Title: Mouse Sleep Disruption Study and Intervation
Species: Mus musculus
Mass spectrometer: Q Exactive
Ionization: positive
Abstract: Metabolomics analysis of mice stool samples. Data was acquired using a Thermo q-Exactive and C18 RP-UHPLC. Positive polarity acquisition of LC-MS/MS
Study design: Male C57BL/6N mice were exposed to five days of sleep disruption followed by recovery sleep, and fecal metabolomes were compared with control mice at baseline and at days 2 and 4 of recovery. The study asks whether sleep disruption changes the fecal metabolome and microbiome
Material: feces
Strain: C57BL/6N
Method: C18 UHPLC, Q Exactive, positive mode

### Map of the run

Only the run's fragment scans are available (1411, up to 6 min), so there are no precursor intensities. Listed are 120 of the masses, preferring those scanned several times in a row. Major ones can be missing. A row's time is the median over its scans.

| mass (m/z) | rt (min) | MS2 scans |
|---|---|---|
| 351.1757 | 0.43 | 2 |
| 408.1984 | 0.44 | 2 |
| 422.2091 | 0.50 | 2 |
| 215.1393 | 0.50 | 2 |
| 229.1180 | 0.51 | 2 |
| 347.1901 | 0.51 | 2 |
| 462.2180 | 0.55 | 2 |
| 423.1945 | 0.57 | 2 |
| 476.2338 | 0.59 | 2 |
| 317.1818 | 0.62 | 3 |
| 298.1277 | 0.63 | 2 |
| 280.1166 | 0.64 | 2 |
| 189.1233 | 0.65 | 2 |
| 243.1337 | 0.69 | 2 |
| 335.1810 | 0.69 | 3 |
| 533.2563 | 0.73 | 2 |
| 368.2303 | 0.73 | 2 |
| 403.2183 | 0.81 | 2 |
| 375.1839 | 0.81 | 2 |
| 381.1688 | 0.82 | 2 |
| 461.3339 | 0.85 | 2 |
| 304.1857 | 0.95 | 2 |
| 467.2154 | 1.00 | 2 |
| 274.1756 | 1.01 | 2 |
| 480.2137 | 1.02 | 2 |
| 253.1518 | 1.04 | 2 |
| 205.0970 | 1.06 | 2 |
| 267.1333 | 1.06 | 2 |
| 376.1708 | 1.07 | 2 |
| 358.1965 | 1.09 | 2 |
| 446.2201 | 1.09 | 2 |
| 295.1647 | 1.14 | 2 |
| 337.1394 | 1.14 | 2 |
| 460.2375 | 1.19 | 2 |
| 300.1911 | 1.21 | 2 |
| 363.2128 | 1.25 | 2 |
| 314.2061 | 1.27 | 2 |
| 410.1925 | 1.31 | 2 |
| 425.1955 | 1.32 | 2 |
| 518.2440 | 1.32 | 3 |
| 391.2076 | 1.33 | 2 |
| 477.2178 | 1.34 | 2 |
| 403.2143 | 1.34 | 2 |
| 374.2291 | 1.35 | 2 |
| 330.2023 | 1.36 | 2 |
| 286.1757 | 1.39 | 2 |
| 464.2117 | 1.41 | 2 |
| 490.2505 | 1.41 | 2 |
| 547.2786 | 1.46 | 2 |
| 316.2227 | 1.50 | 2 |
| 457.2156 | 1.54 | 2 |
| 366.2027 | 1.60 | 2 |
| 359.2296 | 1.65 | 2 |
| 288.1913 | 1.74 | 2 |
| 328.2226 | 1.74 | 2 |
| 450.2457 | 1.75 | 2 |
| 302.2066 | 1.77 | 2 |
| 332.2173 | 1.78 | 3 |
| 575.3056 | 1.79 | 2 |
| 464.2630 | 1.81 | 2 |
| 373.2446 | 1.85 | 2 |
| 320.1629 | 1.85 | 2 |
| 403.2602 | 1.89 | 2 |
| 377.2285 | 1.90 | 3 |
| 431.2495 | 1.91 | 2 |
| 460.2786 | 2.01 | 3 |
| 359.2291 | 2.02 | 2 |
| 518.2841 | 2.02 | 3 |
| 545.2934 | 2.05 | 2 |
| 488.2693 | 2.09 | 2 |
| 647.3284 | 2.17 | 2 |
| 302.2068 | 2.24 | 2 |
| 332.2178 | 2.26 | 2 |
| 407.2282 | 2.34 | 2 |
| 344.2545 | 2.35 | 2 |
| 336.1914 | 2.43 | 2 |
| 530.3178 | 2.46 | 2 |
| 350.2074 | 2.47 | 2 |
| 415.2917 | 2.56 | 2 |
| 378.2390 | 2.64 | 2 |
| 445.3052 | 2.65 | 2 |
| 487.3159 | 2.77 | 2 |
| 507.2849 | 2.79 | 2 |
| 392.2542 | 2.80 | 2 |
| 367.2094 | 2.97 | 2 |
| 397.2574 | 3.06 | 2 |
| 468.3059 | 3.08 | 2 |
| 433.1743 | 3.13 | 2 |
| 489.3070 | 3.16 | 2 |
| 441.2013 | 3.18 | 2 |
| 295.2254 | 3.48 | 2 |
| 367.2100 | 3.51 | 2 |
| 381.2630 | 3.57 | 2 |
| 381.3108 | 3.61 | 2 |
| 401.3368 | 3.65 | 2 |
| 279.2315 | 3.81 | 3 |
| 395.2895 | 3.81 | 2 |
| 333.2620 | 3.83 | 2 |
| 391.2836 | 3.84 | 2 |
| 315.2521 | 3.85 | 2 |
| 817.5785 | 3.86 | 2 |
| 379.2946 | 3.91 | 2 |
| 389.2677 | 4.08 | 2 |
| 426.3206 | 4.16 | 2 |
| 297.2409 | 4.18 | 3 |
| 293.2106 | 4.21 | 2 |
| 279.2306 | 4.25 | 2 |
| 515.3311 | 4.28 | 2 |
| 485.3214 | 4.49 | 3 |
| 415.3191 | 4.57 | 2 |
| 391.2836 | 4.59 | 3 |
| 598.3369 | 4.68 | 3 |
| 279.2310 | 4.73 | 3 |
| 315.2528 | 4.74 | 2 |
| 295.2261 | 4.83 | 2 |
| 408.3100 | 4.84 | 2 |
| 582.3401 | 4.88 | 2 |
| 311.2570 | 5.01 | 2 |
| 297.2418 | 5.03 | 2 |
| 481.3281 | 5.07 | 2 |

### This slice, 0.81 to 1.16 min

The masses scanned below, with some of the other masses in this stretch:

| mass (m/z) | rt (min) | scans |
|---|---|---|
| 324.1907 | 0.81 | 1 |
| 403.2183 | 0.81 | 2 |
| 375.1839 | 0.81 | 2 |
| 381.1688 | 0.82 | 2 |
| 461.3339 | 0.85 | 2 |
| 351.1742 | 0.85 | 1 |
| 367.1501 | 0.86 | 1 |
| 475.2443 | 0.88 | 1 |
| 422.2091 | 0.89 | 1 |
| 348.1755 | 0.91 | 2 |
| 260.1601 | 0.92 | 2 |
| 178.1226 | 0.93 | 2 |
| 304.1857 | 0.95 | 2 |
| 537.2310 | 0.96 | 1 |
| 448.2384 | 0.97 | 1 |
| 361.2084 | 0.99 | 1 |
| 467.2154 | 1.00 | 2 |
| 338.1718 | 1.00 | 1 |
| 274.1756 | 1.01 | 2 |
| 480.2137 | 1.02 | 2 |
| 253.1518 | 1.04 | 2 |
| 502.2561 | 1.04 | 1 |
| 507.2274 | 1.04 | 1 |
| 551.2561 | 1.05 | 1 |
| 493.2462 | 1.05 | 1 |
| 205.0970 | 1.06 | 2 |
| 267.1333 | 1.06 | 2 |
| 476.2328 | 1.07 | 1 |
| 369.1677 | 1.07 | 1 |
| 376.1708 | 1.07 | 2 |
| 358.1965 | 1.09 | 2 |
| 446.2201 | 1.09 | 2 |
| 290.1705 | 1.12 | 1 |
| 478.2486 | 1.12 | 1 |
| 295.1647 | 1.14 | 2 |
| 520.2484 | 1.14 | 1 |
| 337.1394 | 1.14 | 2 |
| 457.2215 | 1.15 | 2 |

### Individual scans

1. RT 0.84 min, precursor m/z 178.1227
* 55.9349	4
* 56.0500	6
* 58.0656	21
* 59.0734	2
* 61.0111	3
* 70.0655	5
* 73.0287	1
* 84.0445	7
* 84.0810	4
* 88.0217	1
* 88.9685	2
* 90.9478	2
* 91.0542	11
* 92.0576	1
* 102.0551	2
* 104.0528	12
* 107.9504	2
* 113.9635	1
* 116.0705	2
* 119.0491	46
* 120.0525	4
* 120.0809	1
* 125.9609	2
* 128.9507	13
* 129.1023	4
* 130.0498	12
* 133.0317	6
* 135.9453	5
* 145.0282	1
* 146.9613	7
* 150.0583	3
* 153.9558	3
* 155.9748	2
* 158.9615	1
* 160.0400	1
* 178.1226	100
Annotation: [M]+ of C11H16NO, probably trimethyl(phenacyl)azanium, C[N+](C)(C)CC(=O)c1ccccc1. (p = 0.72).
Peaks: 178.1226 = C11H16NO+ precursor | 119.0491 = C8H7O+ (piece *CC(=O)c1ccccc1) | 91.0542 = C7H7+ (C4H9NO lost) | 84.0810 = C5H10N+ (C6H6O lost) | 84.0445 = C4H6NO+ (C7H10 lost) | 70.0655 = C4H8N+ (C7H8O lost) | 58.0656 = C3H8N+ dimethyliminium | 56.0500 = C3H6N+ (C8H10O lost)
Structure candidates for C11H16NO [M]+, most likely first: trimethyl(phenacyl)azanium, C[N+](C)(C)CC(=O)c1ccccc1: 72% | something else: 28%

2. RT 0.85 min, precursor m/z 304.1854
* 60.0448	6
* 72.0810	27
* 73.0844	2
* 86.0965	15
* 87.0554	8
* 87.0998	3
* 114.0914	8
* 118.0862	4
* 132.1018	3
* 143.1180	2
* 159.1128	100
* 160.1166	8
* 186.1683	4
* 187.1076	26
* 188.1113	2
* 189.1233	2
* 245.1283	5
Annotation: [M+H]+ of C13H25N3O5; a weak lead is Ser-Val-Val, CC(C)C(NC(=O)C(NC(=O)C(N)CO)C(C)C)C(=O)O or something close to it. (p = 0.65).
Peaks: 187.1076 = C8H15N2O3+ (C5H11NO2 lost) | 159.1128 = C7H15N2O2+ (C6H11NO3 lost) | 118.0862 = C5H12NO2+ (C8H14N2O3 lost) | 114.0914 = C6H12NO+ (C7H14N2O4 lost) | 87.0554 = C3H7N2O+ | 86.0965 = C5H12N+ | 72.0810 = C4H10N+ | 60.0448 = C2H6NO+

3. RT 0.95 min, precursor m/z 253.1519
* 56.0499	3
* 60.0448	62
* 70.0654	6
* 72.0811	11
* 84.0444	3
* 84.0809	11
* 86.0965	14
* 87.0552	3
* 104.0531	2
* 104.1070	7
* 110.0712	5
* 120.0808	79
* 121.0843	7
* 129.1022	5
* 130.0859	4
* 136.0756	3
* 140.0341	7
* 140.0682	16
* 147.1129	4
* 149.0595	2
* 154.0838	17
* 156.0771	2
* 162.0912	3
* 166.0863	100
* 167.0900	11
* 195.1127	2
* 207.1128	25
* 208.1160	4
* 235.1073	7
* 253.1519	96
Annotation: Best ion formula, uncertain: C11H22N2NaO3+. (p = 0.72). Class: Carboxylic acids and derivatives.
Peaks: 253.1519 = C11H22N2NaO3+ precursor | 166.0863 = C9H12NO2+ | 154.0838 = C6H13NNaO2+ (C5H9NO lost) | 140.0682 = C5H11NNaO2+ (C6H11NO lost) | 104.1070 = C5H14NO+ (C6H8NNaO2 lost) | 86.0965 = C5H12N+ (C6H10NNaO3 lost) | 84.0809 = C5H10N+ (C6H12NNaO3 lost) | 72.0811 = C4H10N+ (C7H12NNaO3 lost) | 70.0654 = C4H8N+ (C7H14NNaO3 lost) | 60.0448 = C2H6NO+ (C9H16NNaO2 lost)

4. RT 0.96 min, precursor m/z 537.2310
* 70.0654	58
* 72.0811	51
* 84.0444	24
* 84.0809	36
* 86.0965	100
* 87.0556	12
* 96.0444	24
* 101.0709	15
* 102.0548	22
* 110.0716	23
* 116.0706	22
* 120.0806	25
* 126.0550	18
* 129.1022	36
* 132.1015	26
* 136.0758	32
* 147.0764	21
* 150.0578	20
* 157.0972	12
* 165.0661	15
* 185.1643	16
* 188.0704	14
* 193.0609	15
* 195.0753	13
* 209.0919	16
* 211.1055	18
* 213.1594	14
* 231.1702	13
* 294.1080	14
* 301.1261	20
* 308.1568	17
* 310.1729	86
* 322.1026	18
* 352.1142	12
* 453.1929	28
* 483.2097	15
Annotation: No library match. No formula scored well. Low-mass fragments fit 116.0706 C5H10NO2+, 102.0548 C4H8NO2+, 101.0709 C4H9N2O+, 87.0556 C3H7N2O+, 86.0965 C5H12N+, 84.0809 C5H10N+, 84.0444 C4H6NO+, 72.0811 C4H10N+, 70.0654 C4H8N+. Possible markers: 86.0965 (leucine or isoleucine immonium), 84.0809 (lysine or pipecolate immonium), 84.0444 (glutamate or glutamine fragment).

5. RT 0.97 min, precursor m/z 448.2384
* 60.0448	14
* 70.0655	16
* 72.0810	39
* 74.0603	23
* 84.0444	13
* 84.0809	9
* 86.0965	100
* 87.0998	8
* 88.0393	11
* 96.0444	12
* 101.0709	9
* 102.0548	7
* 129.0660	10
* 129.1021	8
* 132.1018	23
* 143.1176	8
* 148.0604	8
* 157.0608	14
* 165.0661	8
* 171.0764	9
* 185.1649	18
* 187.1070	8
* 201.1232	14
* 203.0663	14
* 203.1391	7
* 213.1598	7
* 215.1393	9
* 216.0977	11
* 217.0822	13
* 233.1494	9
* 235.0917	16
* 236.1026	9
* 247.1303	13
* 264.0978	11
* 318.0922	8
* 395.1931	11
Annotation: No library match. No formula scored well. Low-mass fragments fit 102.0548 C4H8NO2+, 101.0709 C4H9N2O+, 88.0393 C3H6NO2+, 86.0965 C5H12N+, 84.0809 C5H10N+, 84.0444 C4H6NO+, 74.0603 C3H8NO+, 72.0810 C4H10N+, 70.0655 C4H8N+, 60.0448 C2H6NO+. Possible markers: 86.0965 (leucine or isoleucine immonium), 70.0655 (proline immonium).

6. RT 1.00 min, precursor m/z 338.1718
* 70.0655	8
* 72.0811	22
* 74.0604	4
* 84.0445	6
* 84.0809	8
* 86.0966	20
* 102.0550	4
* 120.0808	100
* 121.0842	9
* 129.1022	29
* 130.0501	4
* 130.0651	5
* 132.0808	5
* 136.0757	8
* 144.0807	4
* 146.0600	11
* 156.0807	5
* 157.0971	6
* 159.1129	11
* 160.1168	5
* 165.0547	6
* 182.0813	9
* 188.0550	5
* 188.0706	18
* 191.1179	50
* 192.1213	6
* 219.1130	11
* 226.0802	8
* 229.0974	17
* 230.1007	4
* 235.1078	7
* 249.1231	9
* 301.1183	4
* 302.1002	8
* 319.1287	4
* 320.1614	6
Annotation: [M+H]+ of C16H23N3O5; a weak lead is Thr-Ala-Phe, CC(NC(=O)C(N)C(C)O)C(=O)NC(Cc1ccccc1)C(=O)O or something close to it. (p = 0.50).
Peaks: 320.1614 = C16H22N3O4+ (H2O lost) | 249.1231 = C13H17N2O3+ (C3H7NO2 lost) | 235.1078 = C12H15N2O3+ (C4H9NO2 lost) | 229.0974 = C13H13N2O2+ | 219.1130 = C12H15N2O2+ (C4H9NO3 lost) | 191.1179 = C11H15N2O+ (C5H9NO4 lost) | 188.0706 = C11H10NO2+ (C5H14N2O3 lost) | 188.0550 = C7H10NO5+ (C9H14N2 lost) | 182.0813 = C9H12NO3+ (C7H12N2O2 lost) | 165.0547 = C9H9O3+ (C7H15N3O2 lost) | 159.1129 = C7H15N2O2+ (C9H9NO3 lost) | 157.0971 = C7H13N2O2+ (C9H11NO3 lost) | 156.0807 = C11H10N+ (C5H14N2O5 lost) | 146.0600 = C9H8NO+ (C7H16N2O4 lost) | 144.0807 = C10H10N+ (C6H14N2O5 lost) | 136.0757 = C8H10NO+ | 132.0808 = C9H10N+ | 130.0651 = C9H8N+ | 130.0501 = C5H8NO3+ | 86.0966 = C5H12N+ | 84.0809 = C5H10N+ | 84.0445 = C4H6NO+ | 74.0604 = C3H8NO+ | 72.0811 = C4H10N+ | 70.0655 = C4H8N+

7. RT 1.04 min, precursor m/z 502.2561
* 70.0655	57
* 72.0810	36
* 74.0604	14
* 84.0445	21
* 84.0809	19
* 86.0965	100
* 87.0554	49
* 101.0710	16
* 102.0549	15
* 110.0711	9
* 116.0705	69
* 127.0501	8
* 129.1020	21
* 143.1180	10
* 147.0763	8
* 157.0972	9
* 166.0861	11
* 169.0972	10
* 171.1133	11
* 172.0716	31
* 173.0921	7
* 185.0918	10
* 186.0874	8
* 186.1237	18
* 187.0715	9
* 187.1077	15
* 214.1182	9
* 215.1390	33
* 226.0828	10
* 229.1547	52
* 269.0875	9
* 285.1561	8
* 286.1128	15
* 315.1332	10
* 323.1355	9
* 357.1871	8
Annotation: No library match. No formula scored well. Low-mass fragments fit 116.0705 C5H10NO2+, 102.0549 C4H8NO2+, 101.0710 C4H9N2O+, 87.0554 C3H7N2O+, 86.0965 C5H12N+, 84.0809 C5H10N+, 84.0445 C4H6NO+, 74.0604 C3H8NO+, 72.0810 C4H10N+, 70.0655 C4H8N+. Possible markers: 86.0965 (leucine or isoleucine immonium), 84.0809 (lysine or pipecolate immonium), 84.0445 (glutamate or glutamine fragment).

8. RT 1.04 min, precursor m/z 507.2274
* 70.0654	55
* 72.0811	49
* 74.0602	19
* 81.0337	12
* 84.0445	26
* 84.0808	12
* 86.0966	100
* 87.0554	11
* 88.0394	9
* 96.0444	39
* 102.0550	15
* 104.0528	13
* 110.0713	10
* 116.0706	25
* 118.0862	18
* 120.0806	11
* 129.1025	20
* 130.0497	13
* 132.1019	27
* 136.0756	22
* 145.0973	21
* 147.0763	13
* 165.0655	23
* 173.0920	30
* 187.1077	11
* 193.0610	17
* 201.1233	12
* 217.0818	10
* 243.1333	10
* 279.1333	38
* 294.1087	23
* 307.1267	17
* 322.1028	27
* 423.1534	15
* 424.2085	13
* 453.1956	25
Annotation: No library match. No formula scored well. Losses from the precursor: 3 H2O to 453.1956. Low-mass fragments fit 130.0497 C5H8NO3+, 118.0862 C5H12NO2+, 116.0706 C5H10NO2+, 102.0550 C4H8NO2+, 88.0394 C3H6NO2+, 87.0554 C3H7N2O+, 86.0966 C5H12N+, 84.0808 C5H10N+, 84.0445 C4H6NO+, 74.0602 C3H8NO+, 72.0811 C4H10N+, 70.0654 C4H8N+. Possible markers: 86.0966 (leucine or isoleucine immonium), 84.0445 (glutamate or glutamine fragment), 70.0654 (proline immonium).

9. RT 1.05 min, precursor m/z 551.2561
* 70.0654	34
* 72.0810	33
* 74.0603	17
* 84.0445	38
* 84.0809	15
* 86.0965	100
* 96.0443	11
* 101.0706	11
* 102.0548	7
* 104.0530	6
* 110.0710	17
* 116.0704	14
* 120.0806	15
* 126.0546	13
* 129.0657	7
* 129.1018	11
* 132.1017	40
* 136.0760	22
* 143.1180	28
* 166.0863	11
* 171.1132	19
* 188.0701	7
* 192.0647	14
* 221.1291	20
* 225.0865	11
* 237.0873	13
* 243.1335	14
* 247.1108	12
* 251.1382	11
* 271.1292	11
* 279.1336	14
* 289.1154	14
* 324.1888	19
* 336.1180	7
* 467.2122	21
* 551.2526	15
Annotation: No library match. No formula scored well. Low-mass fragments fit 116.0704 C5H10NO2+, 102.0548 C4H8NO2+, 101.0706 C4H9N2O+, 86.0965 C5H12N+, 84.0809 C5H10N+, 84.0445 C4H6NO+, 74.0603 C3H8NO+, 72.0810 C4H10N+, 70.0654 C4H8N+. Possible markers: 86.0965 (leucine or isoleucine immonium), 84.0445 (glutamate or glutamine fragment), 70.0654 (proline immonium).

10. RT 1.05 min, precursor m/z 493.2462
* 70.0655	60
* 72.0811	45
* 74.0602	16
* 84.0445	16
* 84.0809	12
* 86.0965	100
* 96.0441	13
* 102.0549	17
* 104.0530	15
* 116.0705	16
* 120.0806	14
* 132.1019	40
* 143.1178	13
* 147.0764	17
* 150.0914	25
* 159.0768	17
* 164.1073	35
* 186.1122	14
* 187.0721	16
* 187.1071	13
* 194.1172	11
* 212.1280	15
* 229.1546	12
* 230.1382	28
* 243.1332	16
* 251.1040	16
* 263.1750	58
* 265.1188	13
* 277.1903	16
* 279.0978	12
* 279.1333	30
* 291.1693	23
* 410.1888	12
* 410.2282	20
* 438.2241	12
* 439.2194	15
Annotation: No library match. No formula scored well. Low-mass fragments fit 116.0705 C5H10NO2+, 102.0549 C4H8NO2+, 86.0965 C5H12N+, 84.0809 C5H10N+, 84.0445 C4H6NO+, 74.0602 C3H8NO+, 72.0811 C4H10N+, 70.0655 C4H8N+. Possible markers: 86.0965 (leucine or isoleucine immonium), 84.0445 (glutamate or glutamine fragment), 70.0655 (proline immonium).

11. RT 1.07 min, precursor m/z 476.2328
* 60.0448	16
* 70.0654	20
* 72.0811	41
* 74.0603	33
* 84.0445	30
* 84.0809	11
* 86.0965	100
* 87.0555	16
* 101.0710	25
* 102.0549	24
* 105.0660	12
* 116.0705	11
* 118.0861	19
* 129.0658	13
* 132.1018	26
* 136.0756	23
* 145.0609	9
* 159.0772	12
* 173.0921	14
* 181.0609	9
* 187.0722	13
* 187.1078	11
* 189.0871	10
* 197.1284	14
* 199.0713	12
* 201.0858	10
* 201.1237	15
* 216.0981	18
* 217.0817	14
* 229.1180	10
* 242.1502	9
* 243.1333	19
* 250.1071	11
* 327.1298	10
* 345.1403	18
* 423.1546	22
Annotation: Best ion formula, uncertain: C19H34N5O9+. (p = 0.53).
Peaks: 345.1403 = C13H21N4O7+ (C6H13NO2 lost) | 327.1298 = C13H19N4O6+ (C6H15NO3 lost) | 243.1333 = C11H19N2O4+ | 242.1502 = C11H20N3O3+ | 229.1180 = C10H17N2O4+ | 217.0817 = C8H13N2O5+ | 216.0981 = C8H14N3O4+ | 201.1237 = C9H17N2O3+ | 201.0858 = C8H13N2O4+ | 199.0713 = C8H11N2O4+ | 197.1284 = C10H17N2O2+ | 189.0871 = C7H13N2O4+ | 187.1078 = C8H15N2O3+ | 187.0722 = C7H11N2O4+ | 181.0609 = C8H9N2O3+ | 173.0921 = C7H13N2O3+ | 159.0772 = C6H11N2O3+ | 145.0609 = C5H9N2O3+ | 136.0756 = C8H10NO+ | 132.1018 = C6H14NO2+ | 129.0658 = C5H9N2O2+ | 118.0861 = C5H12NO2+ | 116.0705 = C5H10NO2+ | 105.0660 = C3H9N2O2+ | 102.0549 = C4H8NO2+ | 101.0710 = C4H9N2O+ | 87.0555 = C3H7N2O+ | 86.0965 = C5H12N+ | 84.0809 = C5H10N+ | 84.0445 = C4H6NO+ | 74.0603 = C3H8NO+ | 72.0811 = C4H10N+ | 70.0654 = C4H8N+ | 60.0448 = C2H6NO+

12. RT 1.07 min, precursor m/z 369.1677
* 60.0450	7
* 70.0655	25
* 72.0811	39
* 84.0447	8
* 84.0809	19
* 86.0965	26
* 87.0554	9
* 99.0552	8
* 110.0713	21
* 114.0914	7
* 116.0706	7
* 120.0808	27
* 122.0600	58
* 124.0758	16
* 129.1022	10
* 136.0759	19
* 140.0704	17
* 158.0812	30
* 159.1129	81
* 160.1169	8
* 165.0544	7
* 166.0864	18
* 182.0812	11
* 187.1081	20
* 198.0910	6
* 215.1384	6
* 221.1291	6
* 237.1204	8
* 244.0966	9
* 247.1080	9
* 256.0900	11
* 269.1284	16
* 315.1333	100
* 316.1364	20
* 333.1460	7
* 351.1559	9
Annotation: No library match. Tentative formulas, best first: C14H29N2O7S+ 0.14; C17H25N2O7+ 0.14. Low-mass fragments fit 116.0706 C5H10NO2+, 99.0552 C4H7N2O+, 87.0554 C3H7N2O+, 86.0965 C5H12N+, 84.0809 C5H10N+, 84.0447 C4H6NO+, 72.0811 C4H10N+, 70.0655 C4H8N+, 60.0450 C2H6NO+. Possible markers: 86.0965 (leucine or isoleucine immonium), 84.0809 (lysine or pipecolate immonium), 70.0655 (proline immonium).

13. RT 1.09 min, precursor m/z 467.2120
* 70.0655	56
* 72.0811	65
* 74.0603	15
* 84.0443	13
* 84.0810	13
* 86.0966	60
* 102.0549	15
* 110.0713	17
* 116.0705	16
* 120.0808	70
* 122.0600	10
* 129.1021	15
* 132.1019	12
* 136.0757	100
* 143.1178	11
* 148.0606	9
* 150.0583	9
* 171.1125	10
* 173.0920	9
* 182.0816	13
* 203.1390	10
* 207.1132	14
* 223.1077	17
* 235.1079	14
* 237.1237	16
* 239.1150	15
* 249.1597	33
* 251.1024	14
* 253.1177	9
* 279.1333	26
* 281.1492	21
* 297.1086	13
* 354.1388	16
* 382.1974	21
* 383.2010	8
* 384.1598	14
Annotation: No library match. No formula scored well. Low-mass fragments fit 116.0705 C5H10NO2+, 102.0549 C4H8NO2+, 86.0966 C5H12N+, 84.0810 C5H10N+, 84.0443 C4H6NO+, 74.0603 C3H8NO+, 72.0811 C4H10N+, 70.0655 C4H8N+. Possible markers: 86.0966 (leucine or isoleucine immonium), 70.0655 (proline immonium).

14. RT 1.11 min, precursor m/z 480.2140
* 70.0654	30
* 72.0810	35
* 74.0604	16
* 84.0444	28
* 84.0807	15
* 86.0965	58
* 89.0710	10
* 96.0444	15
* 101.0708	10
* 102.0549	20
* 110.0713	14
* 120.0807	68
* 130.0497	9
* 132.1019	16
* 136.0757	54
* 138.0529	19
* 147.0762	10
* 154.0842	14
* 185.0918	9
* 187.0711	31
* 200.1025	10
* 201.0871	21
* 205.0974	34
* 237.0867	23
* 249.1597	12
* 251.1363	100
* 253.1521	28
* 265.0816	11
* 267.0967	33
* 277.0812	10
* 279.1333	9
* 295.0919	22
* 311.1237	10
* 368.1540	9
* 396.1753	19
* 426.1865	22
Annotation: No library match. No formula scored well. Low-mass fragments fit 130.0497 C5H8NO3+, 102.0549 C4H8NO2+, 101.0708 C4H9N2O+, 89.0710 C3H9N2O+, 86.0965 C5H12N+, 84.0807 C5H10N+, 84.0444 C4H6NO+, 74.0604 C3H8NO+, 72.0810 C4H10N+, 70.0654 C4H8N+. Possible markers: 86.0965 (leucine or isoleucine immonium), 84.0444 (glutamate or glutamine fragment), 70.0654 (proline immonium).

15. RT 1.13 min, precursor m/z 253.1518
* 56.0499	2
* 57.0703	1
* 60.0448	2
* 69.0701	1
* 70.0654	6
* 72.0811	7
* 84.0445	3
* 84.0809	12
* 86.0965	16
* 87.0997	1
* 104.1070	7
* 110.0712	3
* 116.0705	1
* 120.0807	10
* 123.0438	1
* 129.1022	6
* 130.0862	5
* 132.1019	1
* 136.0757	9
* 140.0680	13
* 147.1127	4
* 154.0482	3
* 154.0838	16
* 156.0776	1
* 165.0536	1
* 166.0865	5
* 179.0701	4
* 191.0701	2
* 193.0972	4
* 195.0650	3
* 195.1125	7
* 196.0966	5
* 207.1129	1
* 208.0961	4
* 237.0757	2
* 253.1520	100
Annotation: Best ion formula, uncertain: C11H22N2NaO3+. (p = 0.53).
Peaks: 253.1520 = C11H22N2NaO3+ precursor | 208.0961 = C9H15NNaO3+ (C2H7N lost) | 166.0865 = C9H12NO2+ | 154.0838 = C6H13NNaO2+ (C5H9NO lost) | 154.0482 = C5H9NNaO3+ (C6H13N lost) | 147.1127 = C6H15N2O2+ (C5H7NaO lost) | 140.0680 = C5H11NNaO2+ (C6H11NO lost) | 136.0757 = C8H10NO+ | 132.1019 = C6H14NO2+ (C5H8NNaO lost) | 130.0862 = C6H12NO2+ (C5H10NNaO lost) | 123.0438 = C7H7O2+ | 116.0705 = C5H10NO2+ (C6H12NNaO lost) | 104.1070 = C5H14NO+ (C6H8NNaO2 lost) | 86.0965 = C5H12N+ (C6H10NNaO3 lost) | 84.0809 = C5H10N+ (C6H12NNaO3 lost) | 84.0445 = C4H6NO+ (C7H16NNaO2 lost) | 72.0811 = C4H10N+ (C7H12NNaO3 lost) | 70.0654 = C4H8N+ (C7H14NNaO3 lost) | 69.0701 = C5H9+ (C6H13N2NaO3 lost) | 60.0448 = C2H6NO+ (C9H16NNaO2 lost) | 57.0703 = C4H9+ (C7H13N2NaO3 lost) | 56.0499 = C3H6N+ (C8H16NNaO3 lost)

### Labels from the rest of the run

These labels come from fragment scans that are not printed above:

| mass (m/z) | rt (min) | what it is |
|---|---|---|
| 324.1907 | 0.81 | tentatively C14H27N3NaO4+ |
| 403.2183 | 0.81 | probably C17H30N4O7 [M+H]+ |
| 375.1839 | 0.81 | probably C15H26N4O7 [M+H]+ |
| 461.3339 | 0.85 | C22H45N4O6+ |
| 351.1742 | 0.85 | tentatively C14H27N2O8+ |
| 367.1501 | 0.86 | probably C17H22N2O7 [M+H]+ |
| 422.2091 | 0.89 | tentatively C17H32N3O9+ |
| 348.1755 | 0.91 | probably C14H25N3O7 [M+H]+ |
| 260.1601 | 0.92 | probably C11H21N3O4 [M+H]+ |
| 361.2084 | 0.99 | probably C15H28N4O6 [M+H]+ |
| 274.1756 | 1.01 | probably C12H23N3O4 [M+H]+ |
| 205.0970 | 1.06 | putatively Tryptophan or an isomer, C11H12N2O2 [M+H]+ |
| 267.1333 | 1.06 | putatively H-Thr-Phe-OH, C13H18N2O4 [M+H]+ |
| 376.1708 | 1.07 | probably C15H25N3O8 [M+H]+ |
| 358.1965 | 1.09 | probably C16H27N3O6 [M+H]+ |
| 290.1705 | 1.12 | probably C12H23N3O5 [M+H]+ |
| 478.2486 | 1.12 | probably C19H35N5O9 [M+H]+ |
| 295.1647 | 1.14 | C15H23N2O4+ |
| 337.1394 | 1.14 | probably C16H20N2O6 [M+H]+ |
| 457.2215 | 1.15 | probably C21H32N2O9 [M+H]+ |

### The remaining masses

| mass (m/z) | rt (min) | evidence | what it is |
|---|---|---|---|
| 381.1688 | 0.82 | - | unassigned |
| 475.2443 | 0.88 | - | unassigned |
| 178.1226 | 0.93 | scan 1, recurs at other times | likely trimethyl(phenacyl)azanium, C11H16NO [M]+ (perhaps background, or a peak's tail) |
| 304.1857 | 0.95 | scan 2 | tentatively Ser-Val-Val or an isomer, C13H25N3O5 [M+H]+ |
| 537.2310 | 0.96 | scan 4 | unassigned |
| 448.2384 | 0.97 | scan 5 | unassigned |
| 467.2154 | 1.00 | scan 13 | unassigned |
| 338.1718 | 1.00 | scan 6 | tentatively Thr-Ala-Phe or an isomer, C16H23N3O5 [M+H]+ |
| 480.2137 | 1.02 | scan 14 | unassigned |
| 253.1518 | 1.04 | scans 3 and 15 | tentatively C11H22N2NaO3+ |
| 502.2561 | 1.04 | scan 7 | unassigned |
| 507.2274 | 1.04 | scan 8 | unassigned |
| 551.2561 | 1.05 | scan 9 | unassigned |
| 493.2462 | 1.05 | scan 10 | unassigned |
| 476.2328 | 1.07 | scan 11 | tentatively C19H34N5O9+ |
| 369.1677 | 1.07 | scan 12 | unassigned |
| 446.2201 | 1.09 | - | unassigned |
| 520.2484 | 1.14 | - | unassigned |